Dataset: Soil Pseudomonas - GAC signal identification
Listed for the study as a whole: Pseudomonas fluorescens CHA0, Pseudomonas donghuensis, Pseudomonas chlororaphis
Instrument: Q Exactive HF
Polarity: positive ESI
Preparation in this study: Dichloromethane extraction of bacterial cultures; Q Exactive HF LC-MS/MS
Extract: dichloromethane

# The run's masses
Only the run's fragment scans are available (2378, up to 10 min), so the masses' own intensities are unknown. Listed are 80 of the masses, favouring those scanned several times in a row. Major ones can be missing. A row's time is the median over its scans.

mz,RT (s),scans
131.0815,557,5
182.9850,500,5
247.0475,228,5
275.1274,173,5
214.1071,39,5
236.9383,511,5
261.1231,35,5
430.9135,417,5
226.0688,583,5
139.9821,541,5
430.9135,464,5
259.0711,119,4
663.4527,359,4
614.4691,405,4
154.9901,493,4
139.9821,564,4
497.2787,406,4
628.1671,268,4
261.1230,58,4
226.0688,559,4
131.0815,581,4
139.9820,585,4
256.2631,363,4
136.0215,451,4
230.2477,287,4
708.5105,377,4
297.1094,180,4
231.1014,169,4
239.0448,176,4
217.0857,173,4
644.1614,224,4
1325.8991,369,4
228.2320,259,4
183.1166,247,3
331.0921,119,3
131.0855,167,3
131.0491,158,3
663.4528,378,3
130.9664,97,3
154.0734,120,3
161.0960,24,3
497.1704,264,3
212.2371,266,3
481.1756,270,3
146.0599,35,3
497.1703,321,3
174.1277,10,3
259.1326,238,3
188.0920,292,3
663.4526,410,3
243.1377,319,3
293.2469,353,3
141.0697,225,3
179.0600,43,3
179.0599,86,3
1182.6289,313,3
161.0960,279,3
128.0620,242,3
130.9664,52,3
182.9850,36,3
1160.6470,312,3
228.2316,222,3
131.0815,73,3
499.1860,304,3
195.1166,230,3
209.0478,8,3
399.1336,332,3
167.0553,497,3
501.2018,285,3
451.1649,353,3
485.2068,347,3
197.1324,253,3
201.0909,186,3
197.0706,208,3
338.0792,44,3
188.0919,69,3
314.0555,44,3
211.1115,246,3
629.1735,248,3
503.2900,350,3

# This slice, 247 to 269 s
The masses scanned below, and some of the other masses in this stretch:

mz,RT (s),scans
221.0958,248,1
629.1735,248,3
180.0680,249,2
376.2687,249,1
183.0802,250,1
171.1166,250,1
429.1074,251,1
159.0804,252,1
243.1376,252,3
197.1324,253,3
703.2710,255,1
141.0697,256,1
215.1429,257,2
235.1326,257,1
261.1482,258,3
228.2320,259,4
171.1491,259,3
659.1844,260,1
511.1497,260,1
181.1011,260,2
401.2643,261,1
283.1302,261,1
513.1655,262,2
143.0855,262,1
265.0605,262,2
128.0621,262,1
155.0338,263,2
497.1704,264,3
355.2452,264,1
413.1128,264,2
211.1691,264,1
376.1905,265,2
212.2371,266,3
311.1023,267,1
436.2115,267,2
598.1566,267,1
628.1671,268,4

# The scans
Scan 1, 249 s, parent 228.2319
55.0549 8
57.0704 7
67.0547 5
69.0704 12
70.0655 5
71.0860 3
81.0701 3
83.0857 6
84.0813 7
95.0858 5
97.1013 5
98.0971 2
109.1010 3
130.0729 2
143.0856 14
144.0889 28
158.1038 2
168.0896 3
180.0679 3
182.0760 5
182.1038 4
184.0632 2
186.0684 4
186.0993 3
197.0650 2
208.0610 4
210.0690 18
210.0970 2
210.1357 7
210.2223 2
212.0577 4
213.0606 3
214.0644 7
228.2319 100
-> Composition C14H30NO+; not identified further. A better scan would help confirm this.

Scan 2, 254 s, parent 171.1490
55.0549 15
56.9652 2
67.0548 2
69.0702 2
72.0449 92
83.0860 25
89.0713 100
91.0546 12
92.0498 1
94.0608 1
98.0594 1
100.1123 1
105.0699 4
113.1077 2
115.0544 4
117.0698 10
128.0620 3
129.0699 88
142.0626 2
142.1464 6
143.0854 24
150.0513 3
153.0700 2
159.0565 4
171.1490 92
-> C9H19N2O+; most likely C9H18N2O as [M+H]+. No structure assigned. A better scan would help confirm this. Estimated probability 0.85.
Candidates for C9H18N2O [M+H]+, with the chance of each:
- 0.26 3-Cyclohexyl-1,1-dimethylurea, CN(C)C(=O)NC1CCCCC1
- 0.74 none of these
Peaks:
- 171.1490 precursor
- 91.0546 C7H7+
- 89.0713 C3H9N2O+ (loss of C6H10)
- 83.0860 C6H11+ (loss of C3H8N2O)
- 72.0449 C3H6NO+ (loss of C6H13N)
- 55.0549 C4H7+ (loss of C5H12N2O)

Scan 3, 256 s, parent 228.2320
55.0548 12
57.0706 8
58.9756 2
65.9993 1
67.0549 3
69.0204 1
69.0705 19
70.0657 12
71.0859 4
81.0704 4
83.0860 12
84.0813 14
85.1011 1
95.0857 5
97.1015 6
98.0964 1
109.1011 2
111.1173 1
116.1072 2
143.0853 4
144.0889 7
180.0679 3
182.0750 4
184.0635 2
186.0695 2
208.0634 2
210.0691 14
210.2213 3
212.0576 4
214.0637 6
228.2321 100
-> C14H30NO+; most likely C14H29NO as [M+H]+. No structure assigned. Estimated probability 0.83.
Peaks:
- 228.2321 precursor
- 210.2213 C14H28N+ (loss of H2O)
- 116.1072 C6H14NO+ (loss of C8H16)
- 111.1173 C8H15+ (loss of C6H15NO)
- 109.1011 C8H13+
- 98.0964 C6H12N+ (loss of C8H18O)
- 97.1015 C7H13+ (loss of C7H17NO)
- 95.0857 C7H11+
- 85.1011 C6H13+ (loss of C8H17NO)
- 84.0813 C5H10N+ (loss of C9H20O)
- 83.0860 C6H11+ (loss of C8H19NO)
- 81.0704 C6H9+
- 71.0859 C5H11+ (loss of C9H19NO)
- 70.0657 C4H8N+ (loss of C10H22O)
- 69.0705 C5H9+ (loss of C9H21NO)
- 67.0549 C5H7+
- 57.0706 C4H9+ (loss of C10H21NO)
- 55.0548 C4H7+ (loss of C10H23NO)

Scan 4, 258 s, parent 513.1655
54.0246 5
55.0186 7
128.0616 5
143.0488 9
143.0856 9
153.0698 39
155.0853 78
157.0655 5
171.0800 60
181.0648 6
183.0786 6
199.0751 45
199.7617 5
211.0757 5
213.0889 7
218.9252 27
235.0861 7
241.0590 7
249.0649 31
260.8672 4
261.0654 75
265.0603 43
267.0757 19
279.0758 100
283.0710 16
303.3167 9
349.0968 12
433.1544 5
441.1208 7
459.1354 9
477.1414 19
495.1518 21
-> Small ions: 155.0853 C12H11+, 143.0856 C11H11+.

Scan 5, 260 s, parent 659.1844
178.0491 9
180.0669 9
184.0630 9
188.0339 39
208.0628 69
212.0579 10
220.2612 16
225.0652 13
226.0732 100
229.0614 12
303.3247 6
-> No confident match or formula.

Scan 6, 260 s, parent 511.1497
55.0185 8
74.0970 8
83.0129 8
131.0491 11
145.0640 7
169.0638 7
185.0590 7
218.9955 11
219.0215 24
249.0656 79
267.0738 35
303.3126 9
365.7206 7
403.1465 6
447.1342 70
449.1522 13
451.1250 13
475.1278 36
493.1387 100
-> Formula C19H20F2N8O7 ([M+H]+), rings plus double bonds: 13. No structure assigned.
Peaks:
- 493.1387 C19H19F2N8O6+ (loss of H2O)
- 475.1278 C19H17F2N8O5+ (loss of 2 H2O)
- 451.1250 C17H18FN7O7+•
- 449.1522 C17H21N8O7+ (loss of C2F2)
- 447.1342 C18H17F2N8O4+ (loss of CH2O2 + H2O)
- 218.9955 C5HF2N4O4+
- 131.0491 C9H7O+
- 83.0129 C4H3O2+
- 74.0970 C4H12N+
- 55.0185 C3H3O+

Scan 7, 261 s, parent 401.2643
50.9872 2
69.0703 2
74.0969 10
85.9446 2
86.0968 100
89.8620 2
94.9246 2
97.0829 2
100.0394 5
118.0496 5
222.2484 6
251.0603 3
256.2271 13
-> Tentative composition C20H37N2O6+. Estimated probability 0.53.
Peaks:
- 256.2271 C15H30NO2+ (loss of C5H7NO4)
- 118.0496 C4H8NO3+
- 100.0394 C4H6NO2+
- 86.0968 C5H12N+
- 74.0969 C4H12N+

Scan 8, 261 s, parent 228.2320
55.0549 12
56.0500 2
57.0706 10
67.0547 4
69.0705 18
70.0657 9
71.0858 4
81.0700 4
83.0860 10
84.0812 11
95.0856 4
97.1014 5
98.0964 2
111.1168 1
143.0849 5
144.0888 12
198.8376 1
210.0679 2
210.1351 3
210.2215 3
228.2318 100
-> C14H30NO+; most likely C14H29NO as [M+H]+. No structure assigned. Estimated probability 0.85.
Peaks:
- 228.2318 precursor
- 210.2215 C14H28N+ (loss of H2O)
- 111.1168 C8H15+ (loss of C6H15NO)
- 98.0964 C6H12N+ (loss of C8H18O)
- 97.1014 C7H13+ (loss of C7H17NO)
- 95.0856 C7H11+
- 84.0812 C5H10N+ (loss of C9H20O)
- 83.0860 C6H11+ (loss of C8H19NO)
- 81.0700 C6H9+
- 71.0858 C5H11+ (loss of C9H19NO)
- 70.0657 C4H8N+ (loss of C10H22O)
- 69.0705 C5H9+ (loss of C9H21NO)
- 67.0547 C5H7+
- 57.0706 C4H9+ (loss of C10H21NO)
- 56.0500 C3H6N+ (loss of C11H24O)
- 55.0549 C4H7+ (loss of C10H23NO)

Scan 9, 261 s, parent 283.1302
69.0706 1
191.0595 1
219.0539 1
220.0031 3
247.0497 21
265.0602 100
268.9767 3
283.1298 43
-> Composition C16H20NaO3+; not identified further. Another ion of the same compound would help confirm this. Much of the strong signal is not assigned to this ion.

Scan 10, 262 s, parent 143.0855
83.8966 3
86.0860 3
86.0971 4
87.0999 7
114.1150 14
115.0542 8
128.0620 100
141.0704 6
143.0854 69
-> Composition C11H11+; not identified further. Estimated probability 0.97.
Peaks:
- 143.0854 precursor
- 128.0620 C10H8+•
- 115.0542 C9H7+ (loss of C2H4)

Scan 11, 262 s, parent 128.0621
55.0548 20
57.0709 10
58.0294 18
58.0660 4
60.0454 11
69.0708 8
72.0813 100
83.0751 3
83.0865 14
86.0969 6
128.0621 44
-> Unknown.

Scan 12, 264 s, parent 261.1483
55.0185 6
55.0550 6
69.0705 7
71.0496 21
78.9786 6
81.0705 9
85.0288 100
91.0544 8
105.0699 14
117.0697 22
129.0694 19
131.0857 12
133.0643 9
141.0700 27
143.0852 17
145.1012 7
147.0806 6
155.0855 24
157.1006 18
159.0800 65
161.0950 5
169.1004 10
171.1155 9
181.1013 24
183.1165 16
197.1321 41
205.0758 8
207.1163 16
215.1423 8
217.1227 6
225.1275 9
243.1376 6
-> Composition C16H21O3+; not identified further. Estimated probability 1.00.
Peaks:
- 243.1376 C16H19O2+ (loss of H2O)
- 225.1275 C16H17O+ (loss of 2 H2O)
- 217.1227 C14H17O2+ (loss of C2H4O)
- 215.1423 C15H19O+ (loss of CH2O2)
- 207.1163 C16H15+ (loss of 3 H2O)
- 197.1321 C15H17+ (loss of CH2O2 + H2O)
- 183.1165 C14H15+ (loss of C2H6O3)
- 181.1013 C14H13+
- 169.1004 C13H13+ (loss of C3H8O3)
- 159.0800 C11H11O+ (loss of C5H10O2)
- 157.1006 C12H13+ (loss of C4H8O3)
- 155.0855 C12H11+ (loss of C4H10O3)
- 147.0806 C10H11O+ (loss of C6H10O2)
- 145.1012 C11H13+ (loss of C5H8O3)
- 143.0852 C11H11+ (loss of C5H10O3)
- 141.0700 C11H9+ (loss of C5H12O3)
- 133.0643 C9H9O+ (loss of C7H12O2)
- 131.0857 C10H11+ (loss of C6H10O3)
- 129.0694 C10H9+ (loss of C6H12O3)
- 117.0697 C9H9+ (loss of C7H12O3)
- 105.0699 C8H9+ (loss of C8H12O3)
- 91.0544 C7H7+ (loss of C9H14O3)
- 85.0288 C4H5O2+ (loss of C12H16O)
- 81.0705 C6H9+ (loss of C10H12O3)
- 71.0496 C4H7O+ (loss of C12H14O2)
- 69.0705 C5H9+ (loss of C11H12O3)
- 55.0550 C4H7+
- 55.0185 C3H3O+

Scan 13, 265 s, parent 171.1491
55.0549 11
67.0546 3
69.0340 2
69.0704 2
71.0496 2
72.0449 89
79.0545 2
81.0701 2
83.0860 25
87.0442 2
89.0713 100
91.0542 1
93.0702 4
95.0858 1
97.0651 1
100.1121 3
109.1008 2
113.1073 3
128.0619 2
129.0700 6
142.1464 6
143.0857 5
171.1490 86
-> C9H19N2O+; most likely C9H18N2O as [M+H]+. No structure assigned. Estimated probability 0.91.
Candidates for C9H18N2O [M+H]+, with the chance of each:
- 0.49 3-Cyclohexyl-1,1-dimethylurea, CN(C)C(=O)NC1CCCCC1
- 0.51 none of these
Peaks:
- 171.1490 precursor
- 89.0713 C3H9N2O+ (loss of C6H10)
- 83.0860 C6H11+ (loss of C3H8N2O)
- 72.0449 C3H6NO+ (loss of C6H13N)
- 55.0549 C4H7+ (loss of C5H12N2O)

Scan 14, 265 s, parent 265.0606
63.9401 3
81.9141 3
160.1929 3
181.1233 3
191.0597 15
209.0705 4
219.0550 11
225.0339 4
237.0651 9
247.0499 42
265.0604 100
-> C15H9N2O3+; most likely C15H8N2O3 as [M+H]+. No structure assigned. Estimated probability 0.98.
Peaks:
- 265.0604 precursor
- 237.0651 C14H9N2O2+ (loss of CO)
- 209.0705 C13H9N2O+ (loss of C2O2)
- 191.0597 C13H7N2+ (loss of C2H2O3)

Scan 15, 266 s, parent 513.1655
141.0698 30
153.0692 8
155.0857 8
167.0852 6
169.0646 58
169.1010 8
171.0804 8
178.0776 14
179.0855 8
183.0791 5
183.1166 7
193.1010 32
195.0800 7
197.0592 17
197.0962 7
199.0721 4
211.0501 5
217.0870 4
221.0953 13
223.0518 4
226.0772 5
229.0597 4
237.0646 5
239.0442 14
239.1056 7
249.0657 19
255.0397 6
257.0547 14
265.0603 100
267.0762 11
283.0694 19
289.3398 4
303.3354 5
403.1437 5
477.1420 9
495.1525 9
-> Small ions: 169.1010 C13H13+, 155.0857 C12H11+, 141.0698 C11H9+.

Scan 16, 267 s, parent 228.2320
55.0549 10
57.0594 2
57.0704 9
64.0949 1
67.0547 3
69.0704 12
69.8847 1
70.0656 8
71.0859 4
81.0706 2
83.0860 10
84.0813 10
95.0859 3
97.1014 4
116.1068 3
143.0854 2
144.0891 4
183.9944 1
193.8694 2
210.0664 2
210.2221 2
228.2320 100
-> C14H30NO+; most likely C14H29NO as [M+H]+. No structure assigned. Estimated probability 0.84.
Peaks:
- 228.2320 precursor
- 210.2221 C14H28N+ (loss of H2O)
- 116.1068 C6H14NO+ (loss of C8H16)
- 97.1014 C7H13+ (loss of C7H17NO)
- 95.0859 C7H11+
- 84.0813 C5H10N+ (loss of C9H20O)
- 83.0860 C6H11+ (loss of C8H19NO)
- 81.0706 C6H9+
- 71.0859 C5H11+ (loss of C9H19NO)
- 70.0656 C4H8N+ (loss of C10H22O)
- 69.0704 C5H9+ (loss of C9H21NO)
- 67.0547 C5H7+
- 57.0704 C4H9+ (loss of C10H21NO)
- 55.0549 C4H7+ (loss of C10H23NO)

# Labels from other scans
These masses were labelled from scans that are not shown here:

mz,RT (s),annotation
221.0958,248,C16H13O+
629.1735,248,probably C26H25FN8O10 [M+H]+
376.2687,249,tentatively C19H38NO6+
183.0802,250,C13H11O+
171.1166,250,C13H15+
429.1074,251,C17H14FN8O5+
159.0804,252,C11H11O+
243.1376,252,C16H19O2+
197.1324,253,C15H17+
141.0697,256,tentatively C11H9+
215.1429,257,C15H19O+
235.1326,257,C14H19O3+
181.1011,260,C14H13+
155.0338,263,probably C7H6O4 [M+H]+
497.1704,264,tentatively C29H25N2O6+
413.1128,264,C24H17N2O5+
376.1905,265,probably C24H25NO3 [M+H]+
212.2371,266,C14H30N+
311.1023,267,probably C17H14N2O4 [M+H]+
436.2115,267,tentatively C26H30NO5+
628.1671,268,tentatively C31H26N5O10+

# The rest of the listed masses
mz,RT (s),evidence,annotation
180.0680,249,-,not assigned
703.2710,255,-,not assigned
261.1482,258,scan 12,C16H21O3+
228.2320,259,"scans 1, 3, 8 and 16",probably C14H29NO [M+H]+
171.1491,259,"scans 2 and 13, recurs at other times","probably C9H18N2O [M+H]+ (perhaps background, or a peak's tail)"
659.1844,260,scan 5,not assigned
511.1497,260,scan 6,probably C19H20F2N8O7 [M+H]+
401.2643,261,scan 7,tentatively C20H37N2O6+
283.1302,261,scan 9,probably C16H20NaO3+ (the spectrum may be mixed)
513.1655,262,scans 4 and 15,not assigned
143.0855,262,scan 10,C11H11+
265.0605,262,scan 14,probably C15H8N2O3 [M+H]+
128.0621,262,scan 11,not assigned
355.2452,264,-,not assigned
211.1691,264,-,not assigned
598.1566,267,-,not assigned